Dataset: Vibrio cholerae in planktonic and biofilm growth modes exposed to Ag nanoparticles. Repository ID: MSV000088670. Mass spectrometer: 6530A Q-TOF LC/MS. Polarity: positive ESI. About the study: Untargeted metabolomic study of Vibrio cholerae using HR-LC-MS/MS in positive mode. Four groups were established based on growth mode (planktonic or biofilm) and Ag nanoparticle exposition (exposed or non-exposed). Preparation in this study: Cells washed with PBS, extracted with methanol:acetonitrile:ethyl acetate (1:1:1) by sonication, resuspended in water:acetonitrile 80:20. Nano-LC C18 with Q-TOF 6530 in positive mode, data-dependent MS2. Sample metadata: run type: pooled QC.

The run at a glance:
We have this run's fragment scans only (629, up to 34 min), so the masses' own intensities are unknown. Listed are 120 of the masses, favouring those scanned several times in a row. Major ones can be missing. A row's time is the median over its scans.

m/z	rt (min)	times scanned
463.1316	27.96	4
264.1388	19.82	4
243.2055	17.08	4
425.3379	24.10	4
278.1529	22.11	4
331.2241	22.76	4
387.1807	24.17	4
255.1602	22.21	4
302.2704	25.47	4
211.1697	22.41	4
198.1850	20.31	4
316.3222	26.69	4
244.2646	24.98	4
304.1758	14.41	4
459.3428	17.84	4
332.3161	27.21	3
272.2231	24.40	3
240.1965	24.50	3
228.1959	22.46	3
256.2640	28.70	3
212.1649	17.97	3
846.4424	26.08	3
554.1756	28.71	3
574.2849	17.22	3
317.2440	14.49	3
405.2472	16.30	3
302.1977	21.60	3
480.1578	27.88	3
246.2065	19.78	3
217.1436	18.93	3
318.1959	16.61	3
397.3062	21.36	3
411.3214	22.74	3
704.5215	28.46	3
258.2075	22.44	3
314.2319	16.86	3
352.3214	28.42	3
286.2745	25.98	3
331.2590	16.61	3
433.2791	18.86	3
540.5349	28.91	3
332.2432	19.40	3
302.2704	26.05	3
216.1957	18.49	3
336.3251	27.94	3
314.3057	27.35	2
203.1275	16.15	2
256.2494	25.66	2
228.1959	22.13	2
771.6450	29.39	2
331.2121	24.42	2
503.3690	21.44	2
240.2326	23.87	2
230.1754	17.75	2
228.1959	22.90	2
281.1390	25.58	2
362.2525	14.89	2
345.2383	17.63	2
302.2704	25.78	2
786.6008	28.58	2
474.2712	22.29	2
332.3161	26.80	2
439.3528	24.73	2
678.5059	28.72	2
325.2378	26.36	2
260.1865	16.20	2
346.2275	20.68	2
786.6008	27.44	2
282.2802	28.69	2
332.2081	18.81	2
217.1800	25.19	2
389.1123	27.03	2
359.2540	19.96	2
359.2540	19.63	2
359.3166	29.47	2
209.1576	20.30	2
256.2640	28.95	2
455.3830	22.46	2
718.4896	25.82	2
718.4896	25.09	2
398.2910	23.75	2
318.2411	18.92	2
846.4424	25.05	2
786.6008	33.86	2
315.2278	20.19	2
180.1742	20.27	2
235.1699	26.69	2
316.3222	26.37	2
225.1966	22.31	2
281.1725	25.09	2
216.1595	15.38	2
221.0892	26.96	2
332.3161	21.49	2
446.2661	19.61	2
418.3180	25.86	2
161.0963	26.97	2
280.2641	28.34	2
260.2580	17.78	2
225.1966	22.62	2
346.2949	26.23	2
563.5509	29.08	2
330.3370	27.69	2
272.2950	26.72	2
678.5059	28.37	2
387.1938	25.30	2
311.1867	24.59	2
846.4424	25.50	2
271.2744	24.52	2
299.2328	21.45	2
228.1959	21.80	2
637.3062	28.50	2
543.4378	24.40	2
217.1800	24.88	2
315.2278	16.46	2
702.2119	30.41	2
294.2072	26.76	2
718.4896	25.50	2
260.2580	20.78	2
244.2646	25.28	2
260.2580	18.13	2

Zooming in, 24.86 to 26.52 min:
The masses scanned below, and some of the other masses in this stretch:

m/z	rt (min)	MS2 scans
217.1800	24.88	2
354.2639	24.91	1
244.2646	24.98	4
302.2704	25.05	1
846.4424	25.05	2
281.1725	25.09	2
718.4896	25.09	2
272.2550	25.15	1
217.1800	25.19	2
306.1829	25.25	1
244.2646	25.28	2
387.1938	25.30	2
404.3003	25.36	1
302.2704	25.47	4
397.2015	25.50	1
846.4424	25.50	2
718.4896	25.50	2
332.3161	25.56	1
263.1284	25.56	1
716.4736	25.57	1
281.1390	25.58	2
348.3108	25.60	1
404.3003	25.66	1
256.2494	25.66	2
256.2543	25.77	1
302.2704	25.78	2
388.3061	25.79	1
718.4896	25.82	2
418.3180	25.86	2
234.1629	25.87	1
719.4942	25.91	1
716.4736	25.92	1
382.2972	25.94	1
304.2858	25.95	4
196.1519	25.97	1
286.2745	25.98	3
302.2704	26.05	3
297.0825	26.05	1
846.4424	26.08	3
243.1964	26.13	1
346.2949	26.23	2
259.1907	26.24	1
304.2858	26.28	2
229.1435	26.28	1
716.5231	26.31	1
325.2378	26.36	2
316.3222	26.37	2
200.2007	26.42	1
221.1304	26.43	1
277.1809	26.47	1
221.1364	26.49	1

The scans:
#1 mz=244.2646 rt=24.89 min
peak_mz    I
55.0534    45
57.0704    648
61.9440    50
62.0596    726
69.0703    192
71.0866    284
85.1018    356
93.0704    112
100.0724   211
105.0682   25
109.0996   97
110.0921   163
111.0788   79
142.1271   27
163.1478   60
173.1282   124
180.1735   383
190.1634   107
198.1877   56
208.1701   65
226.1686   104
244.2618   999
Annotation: C15H34NO+; most likely C15H33NO as [M+H]+. No structure assigned.
Structure candidates for C15H33NO [M+H]+, most likely first: 2-(tridecan-2-ylamino)ethanol, CCCCCCCCCCCC(C)NCCO 17%; something else 83%
Peak formulas, by exact mass: m/z 55.0534 C4H7+; m/z 57.0704 C4H9+; m/z 62.0596 C2H8NO+; m/z 69.0703 C5H9+; m/z 71.0866 C5H11+; m/z 85.1018 C6H13+; m/z 109.0996 C8H13+; m/z 244.2618 precursor

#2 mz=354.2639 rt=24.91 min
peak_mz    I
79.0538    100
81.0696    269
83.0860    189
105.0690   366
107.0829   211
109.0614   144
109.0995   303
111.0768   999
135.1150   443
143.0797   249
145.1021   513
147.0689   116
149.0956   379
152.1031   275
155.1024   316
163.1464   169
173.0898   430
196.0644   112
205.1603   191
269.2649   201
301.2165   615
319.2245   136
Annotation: The ion is C20H36NO4+. Some main peaks are unassigned, so the spectrum may be mixed.

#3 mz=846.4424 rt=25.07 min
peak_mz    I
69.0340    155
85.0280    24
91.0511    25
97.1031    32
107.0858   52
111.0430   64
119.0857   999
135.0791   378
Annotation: By mass alone: 119.0857 C9H11+, 107.0858 C8H11+, 69.0340 C4H5O+.

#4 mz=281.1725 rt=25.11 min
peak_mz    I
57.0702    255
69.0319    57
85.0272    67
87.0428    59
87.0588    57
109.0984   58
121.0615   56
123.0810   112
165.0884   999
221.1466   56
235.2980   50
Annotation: Best ion formula, uncertain: C14H26NaO4+.
Peak formulas, by exact mass: m/z 57.0702 C4H9+; m/z 69.0319 C2H6NaO+; m/z 85.0272 C4H5O2+; m/z 87.0428 C4H7O2+; m/z 121.0615 C6H10NaO+; m/z 123.0810 C8H11O+; m/z 165.0884 C8H14NaO2+

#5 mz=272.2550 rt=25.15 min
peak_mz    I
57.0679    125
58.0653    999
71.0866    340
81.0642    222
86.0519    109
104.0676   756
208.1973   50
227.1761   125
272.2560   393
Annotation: By mass alone: 71.0866 C5H11+, 58.0653 C3H8N+.

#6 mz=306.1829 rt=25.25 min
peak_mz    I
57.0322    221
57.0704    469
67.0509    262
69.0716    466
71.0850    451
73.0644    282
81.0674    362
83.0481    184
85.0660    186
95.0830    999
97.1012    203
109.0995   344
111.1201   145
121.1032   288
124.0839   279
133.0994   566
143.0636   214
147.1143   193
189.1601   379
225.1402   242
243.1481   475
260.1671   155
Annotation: By mass alone: 97.1012 C7H13+, 71.0850 C5H11+, 57.0704 C4H9+, 57.0322 C3H5O+.

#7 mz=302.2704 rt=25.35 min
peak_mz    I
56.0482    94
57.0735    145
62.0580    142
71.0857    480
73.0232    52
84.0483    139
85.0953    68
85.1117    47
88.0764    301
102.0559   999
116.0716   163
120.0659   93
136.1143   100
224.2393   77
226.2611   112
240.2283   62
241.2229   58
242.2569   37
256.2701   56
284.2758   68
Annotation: C17H36NO3+; most likely C17H35NO3 as [M+H]+. No structure assigned. Likely class: Carboxylic acids and derivatives.
Peak formulas, by exact mass: m/z 56.0482 C3H6N+; m/z 71.0857 C5H11+; m/z 88.0764 C4H10NO+; m/z 102.0559 C4H8NO2+; m/z 116.0716 C5H10NO2+; m/z 120.0659 C4H10NO3+

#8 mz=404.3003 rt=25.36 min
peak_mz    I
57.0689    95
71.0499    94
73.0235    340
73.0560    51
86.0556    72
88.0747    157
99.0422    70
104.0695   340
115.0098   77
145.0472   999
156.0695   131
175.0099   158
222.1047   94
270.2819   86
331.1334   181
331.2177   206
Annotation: By mass alone: 104.0695 C4H10NO2+, 88.0747 C4H10NO+, 71.0499 C4H7O+, 57.0689 C4H9+.

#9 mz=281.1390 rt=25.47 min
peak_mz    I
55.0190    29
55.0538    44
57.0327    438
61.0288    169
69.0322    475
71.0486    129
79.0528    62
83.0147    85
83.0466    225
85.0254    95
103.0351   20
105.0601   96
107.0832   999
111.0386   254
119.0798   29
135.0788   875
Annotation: The ion is C15H21O5+.
Structure candidates for C15H22O6 [M+H-H2O]+, most likely first: Cc1ccc(C2OC(CO)C(O)C(C(O)CO)O2)cc1C 18%; Cc1ccc(C2OCC(O)C(C(O)C(O)CO)O2)cc1C 8%; something else 74%
Peak formulas, by exact mass: m/z 55.0538 C4H7+; m/z 57.0327 C3H5O+; m/z 61.0288 C2H5O2+; m/z 69.0322 C4H5O+; m/z 71.0486 C4H7O+; m/z 79.0528 C6H7+; m/z 135.0788 C9H11O+

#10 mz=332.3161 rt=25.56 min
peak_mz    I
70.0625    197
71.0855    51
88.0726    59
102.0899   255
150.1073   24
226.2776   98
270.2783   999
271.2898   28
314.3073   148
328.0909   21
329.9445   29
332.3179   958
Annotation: Best ion formula, uncertain: C19H42NO3+. This scan alone may not settle the call.
Peak formulas, by exact mass: m/z 71.0855 C5H11+; m/z 102.0899 C5H12NO+; m/z 270.2783 C17H36NO+; m/z 332.3179 precursor

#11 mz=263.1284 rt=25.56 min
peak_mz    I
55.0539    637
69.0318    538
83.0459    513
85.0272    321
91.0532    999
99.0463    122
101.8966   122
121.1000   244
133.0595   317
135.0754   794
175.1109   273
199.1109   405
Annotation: C15H19O4+; most likely C15H18O4 as [M+H]+. No structure assigned.
Peak formulas, by exact mass: m/z 55.0539 C4H7+; m/z 85.0272 C4H5O2+; m/z 91.0532 C7H7+; m/z 121.1000 C9H13+; m/z 175.1109 C12H15O+; m/z 199.1109 C14H15O+

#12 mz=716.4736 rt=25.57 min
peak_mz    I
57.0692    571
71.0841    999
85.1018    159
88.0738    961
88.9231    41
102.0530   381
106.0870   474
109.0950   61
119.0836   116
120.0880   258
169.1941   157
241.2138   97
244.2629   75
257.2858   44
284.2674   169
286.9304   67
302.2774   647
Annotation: By mass alone: 169.1941 C12H25+, 106.0870 C4H12NO2+, 85.1018 C6H13+, 71.0841 C5H11+, 57.0692 C4H9+.

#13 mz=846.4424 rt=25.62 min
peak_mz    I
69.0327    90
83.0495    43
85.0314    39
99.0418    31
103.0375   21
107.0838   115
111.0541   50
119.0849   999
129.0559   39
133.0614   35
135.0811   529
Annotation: By mass alone: 135.0811 C9H11O+, 119.0849 C9H11+.

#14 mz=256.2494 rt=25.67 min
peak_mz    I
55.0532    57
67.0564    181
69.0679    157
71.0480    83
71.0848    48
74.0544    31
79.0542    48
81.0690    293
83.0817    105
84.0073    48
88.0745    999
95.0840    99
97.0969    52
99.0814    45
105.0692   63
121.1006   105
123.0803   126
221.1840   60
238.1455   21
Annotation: By mass alone: 55.0532 C4H7+.

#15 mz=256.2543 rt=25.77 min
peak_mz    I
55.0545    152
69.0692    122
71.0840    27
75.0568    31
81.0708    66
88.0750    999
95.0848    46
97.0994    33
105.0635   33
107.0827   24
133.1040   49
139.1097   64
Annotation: By mass alone: 55.0545 C4H7+.

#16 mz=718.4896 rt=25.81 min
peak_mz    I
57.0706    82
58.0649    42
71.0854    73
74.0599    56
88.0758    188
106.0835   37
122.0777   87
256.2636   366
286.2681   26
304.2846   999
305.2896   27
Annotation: By mass alone: 88.0758 C4H10NO+, 74.0599 C3H8NO+, 71.0854 C5H11+, 57.0706 C4H9+.

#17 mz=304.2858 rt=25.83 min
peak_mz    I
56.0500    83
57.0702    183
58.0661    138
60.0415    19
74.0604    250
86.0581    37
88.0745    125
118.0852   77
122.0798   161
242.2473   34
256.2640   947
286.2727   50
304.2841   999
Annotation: The ion is C17H38NO3+. Likely class: Organonitrogen compounds.
Structure candidates for C17H37NO3 [M+H]+, most likely first: N,N-bis(2-hydroxyethyl)tridecan-1-amine oxide, CCCCCCCCCCCCC[N+]([O-])(CCO)CCO 52%; something else 48%
Peak formulas, by exact mass: m/z 56.0500 C3H6N+; m/z 57.0702 C4H9+; m/z 58.0661 C3H8N+; m/z 74.0604 C3H8NO+; m/z 88.0745 C4H10NO+; m/z 118.0852 C5H12NO2+; m/z 122.0798 C4H12NO3+; m/z 256.2640 C16H34NO+; m/z 286.2727 C17H36NO2+; m/z 304.2841 precursor

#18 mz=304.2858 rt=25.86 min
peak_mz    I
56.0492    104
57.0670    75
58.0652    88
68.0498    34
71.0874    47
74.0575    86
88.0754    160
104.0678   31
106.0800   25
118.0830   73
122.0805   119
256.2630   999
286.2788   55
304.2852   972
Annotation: The ion is C17H38NO3+. Likely class: Organonitrogen compounds.
Structure candidates for C17H37NO3 [M+H]+, most likely first: N,N-bis(2-hydroxyethyl)tridecan-1-amine oxide, CCCCCCCCCCCCC[N+]([O-])(CCO)CCO 52%; something else 48%
Peak formulas, by exact mass: m/z 56.0492 C3H6N+; m/z 58.0652 C3H8N+; m/z 88.0754 C4H10NO+; m/z 122.0805 C4H12NO3+; m/z 256.2630 C16H34NO+; m/z 304.2852 precursor

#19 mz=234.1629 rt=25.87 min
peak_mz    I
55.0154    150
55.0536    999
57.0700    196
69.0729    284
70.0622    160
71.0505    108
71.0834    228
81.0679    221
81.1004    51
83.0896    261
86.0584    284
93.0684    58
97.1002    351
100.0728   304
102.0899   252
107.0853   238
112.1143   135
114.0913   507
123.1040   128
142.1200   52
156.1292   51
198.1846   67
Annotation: By mass alone: 97.1002 C7H13+, 57.0700 C4H9+, 55.0536 C4H7+.

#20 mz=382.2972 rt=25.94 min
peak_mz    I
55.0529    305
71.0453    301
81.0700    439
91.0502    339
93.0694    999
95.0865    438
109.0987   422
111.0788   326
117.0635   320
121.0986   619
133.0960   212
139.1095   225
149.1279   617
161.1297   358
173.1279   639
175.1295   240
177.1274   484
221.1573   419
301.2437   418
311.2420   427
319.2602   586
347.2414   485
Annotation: Best ion formula, uncertain: C22H40NO4+. Some main peaks are unassigned, so the spectrum may be mixed.

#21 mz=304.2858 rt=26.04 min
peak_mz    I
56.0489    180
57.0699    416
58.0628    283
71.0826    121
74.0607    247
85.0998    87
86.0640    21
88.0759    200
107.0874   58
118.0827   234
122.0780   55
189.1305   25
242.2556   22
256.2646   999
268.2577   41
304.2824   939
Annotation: The ion is C17H38NO3+. Likely class: Organonitrogen compounds.
Structure candidates for C17H37NO3 [M+H]+, most likely first: N,N-bis(2-hydroxyethyl)tridecan-1-amine oxide, CCCCCCCCCCCCC[N+]([O-])(CCO)CCO 52%; something else 48%
Peak formulas, by exact mass: m/z 56.0489 C3H6N+; m/z 57.0699 C4H9+; m/z 74.0607 C3H8NO+; m/z 85.0998 C6H13+; m/z 88.0759 C4H10NO+; m/z 256.2646 C16H34NO+; m/z 304.2824 precursor

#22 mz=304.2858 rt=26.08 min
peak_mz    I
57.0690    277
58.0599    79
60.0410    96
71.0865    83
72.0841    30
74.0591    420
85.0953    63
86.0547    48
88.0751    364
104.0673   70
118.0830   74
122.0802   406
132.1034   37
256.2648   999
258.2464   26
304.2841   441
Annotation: The ion is C17H38NO3+. Likely class: Organonitrogen compounds.
Structure candidates for C17H37NO3 [M+H]+, most likely first: N,N-bis(2-hydroxyethyl)tridecan-1-amine oxide, CCCCCCCCCCCCC[N+]([O-])(CCO)CCO 51%; something else 49%
Peak formulas, by exact mass: m/z 57.0690 C4H9+; m/z 71.0865 C5H11+; m/z 74.0591 C3H8NO+; m/z 88.0751 C4H10NO+; m/z 122.0802 C4H12NO3+; m/z 256.2648 C16H34NO+; m/z 304.2841 precursor

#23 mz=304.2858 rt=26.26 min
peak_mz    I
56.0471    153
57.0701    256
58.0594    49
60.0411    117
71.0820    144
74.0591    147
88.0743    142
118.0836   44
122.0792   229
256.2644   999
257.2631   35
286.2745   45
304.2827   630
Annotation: The ion is C17H38NO3+. Likely class: Organonitrogen compounds.
Structure candidates for C17H37NO3 [M+H]+, most likely first: N,N-bis(2-hydroxyethyl)tridecan-1-amine oxide, CCCCCCCCCCCCC[N+]([O-])(CCO)CCO 52%; something else 48%
Peak formulas, by exact mass: m/z 57.0701 C4H9+; m/z 74.0591 C3H8NO+; m/z 88.0743 C4H10NO+; m/z 256.2644 C16H34NO+; m/z 286.2745 C17H36NO2+; m/z 304.2827 precursor

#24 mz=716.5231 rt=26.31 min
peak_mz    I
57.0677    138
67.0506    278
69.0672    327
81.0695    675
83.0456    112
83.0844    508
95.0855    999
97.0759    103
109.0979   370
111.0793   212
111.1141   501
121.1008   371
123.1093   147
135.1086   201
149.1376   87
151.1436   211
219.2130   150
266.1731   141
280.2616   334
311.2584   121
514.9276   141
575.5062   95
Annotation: [M+H]+ of PE 34:2, C39H74NO8P.
Peak formulas, by exact mass: m/z 81.0695 C6H9+; m/z 83.0844 C6H11+; m/z 95.0855 C7H11+; m/z 111.0793 C7H11O+; m/z 121.1008 C9H13+; m/z 266.1731 C15H24NO3+; m/z 280.2616 C18H34NO+; m/z 311.2584 C19H35O3+; m/z 575.5062 C37H67O4+

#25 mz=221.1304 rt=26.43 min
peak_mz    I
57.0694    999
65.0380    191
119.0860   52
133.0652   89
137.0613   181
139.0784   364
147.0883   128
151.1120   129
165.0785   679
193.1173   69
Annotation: Best ion formula, uncertain: C12H22KO+. Another ion of the same compound would help confirm this.

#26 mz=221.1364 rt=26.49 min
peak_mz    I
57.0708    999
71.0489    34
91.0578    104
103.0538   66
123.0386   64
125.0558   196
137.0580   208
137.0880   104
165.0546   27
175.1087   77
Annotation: By mass alone: 103.0538 C8H7+, 57.0708 C4H9+. Candidate ion formulas, none certain: C14H21S+, score 0.22.

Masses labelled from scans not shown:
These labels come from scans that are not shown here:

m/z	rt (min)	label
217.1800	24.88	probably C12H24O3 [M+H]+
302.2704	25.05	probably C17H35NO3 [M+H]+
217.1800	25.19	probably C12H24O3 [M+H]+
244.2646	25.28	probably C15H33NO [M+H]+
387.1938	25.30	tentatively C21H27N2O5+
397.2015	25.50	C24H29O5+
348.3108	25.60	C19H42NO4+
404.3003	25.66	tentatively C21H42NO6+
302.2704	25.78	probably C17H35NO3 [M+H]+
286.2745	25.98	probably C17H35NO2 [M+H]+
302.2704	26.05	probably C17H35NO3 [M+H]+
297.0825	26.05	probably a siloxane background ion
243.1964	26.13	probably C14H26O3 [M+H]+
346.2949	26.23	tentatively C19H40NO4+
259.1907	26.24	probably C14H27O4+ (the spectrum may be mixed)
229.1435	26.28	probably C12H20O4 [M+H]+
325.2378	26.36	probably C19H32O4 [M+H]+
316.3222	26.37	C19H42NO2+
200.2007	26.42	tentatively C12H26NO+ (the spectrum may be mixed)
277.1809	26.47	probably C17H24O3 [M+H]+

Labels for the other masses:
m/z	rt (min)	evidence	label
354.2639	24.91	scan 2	probably C20H36NO4+ (the spectrum may be mixed)
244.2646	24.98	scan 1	probably C15H33NO [M+H]+
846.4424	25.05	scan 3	not assigned
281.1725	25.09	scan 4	tentatively C14H26NaO4+
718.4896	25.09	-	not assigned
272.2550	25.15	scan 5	not assigned
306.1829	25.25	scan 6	not assigned
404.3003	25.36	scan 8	not assigned
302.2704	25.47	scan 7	probably C17H35NO3 [M+H]+
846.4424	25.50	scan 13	not assigned
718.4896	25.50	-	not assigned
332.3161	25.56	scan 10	tentatively C19H42NO3+
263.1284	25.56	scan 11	probably C15H18O4 [M+H]+
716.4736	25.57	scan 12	not assigned
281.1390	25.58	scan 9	C15H21O5+
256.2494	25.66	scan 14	not assigned
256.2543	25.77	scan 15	not assigned
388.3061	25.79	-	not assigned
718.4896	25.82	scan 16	not assigned
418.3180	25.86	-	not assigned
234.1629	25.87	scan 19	not assigned
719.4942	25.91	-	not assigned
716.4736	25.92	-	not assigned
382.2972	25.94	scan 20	tentatively C22H40NO4+ (the spectrum may be mixed)
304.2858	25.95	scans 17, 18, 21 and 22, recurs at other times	C17H38NO3+ (perhaps background, or a peak's tail)
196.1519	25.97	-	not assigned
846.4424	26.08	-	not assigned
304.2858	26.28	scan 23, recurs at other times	C17H38NO3+ (perhaps background, or a peak's tail)
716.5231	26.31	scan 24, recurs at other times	PE 34:2, C39H74NO8P [M+H]+ (perhaps background, or a peak's tail)
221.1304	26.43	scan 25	tentatively C12H22KO+
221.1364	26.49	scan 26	not assigned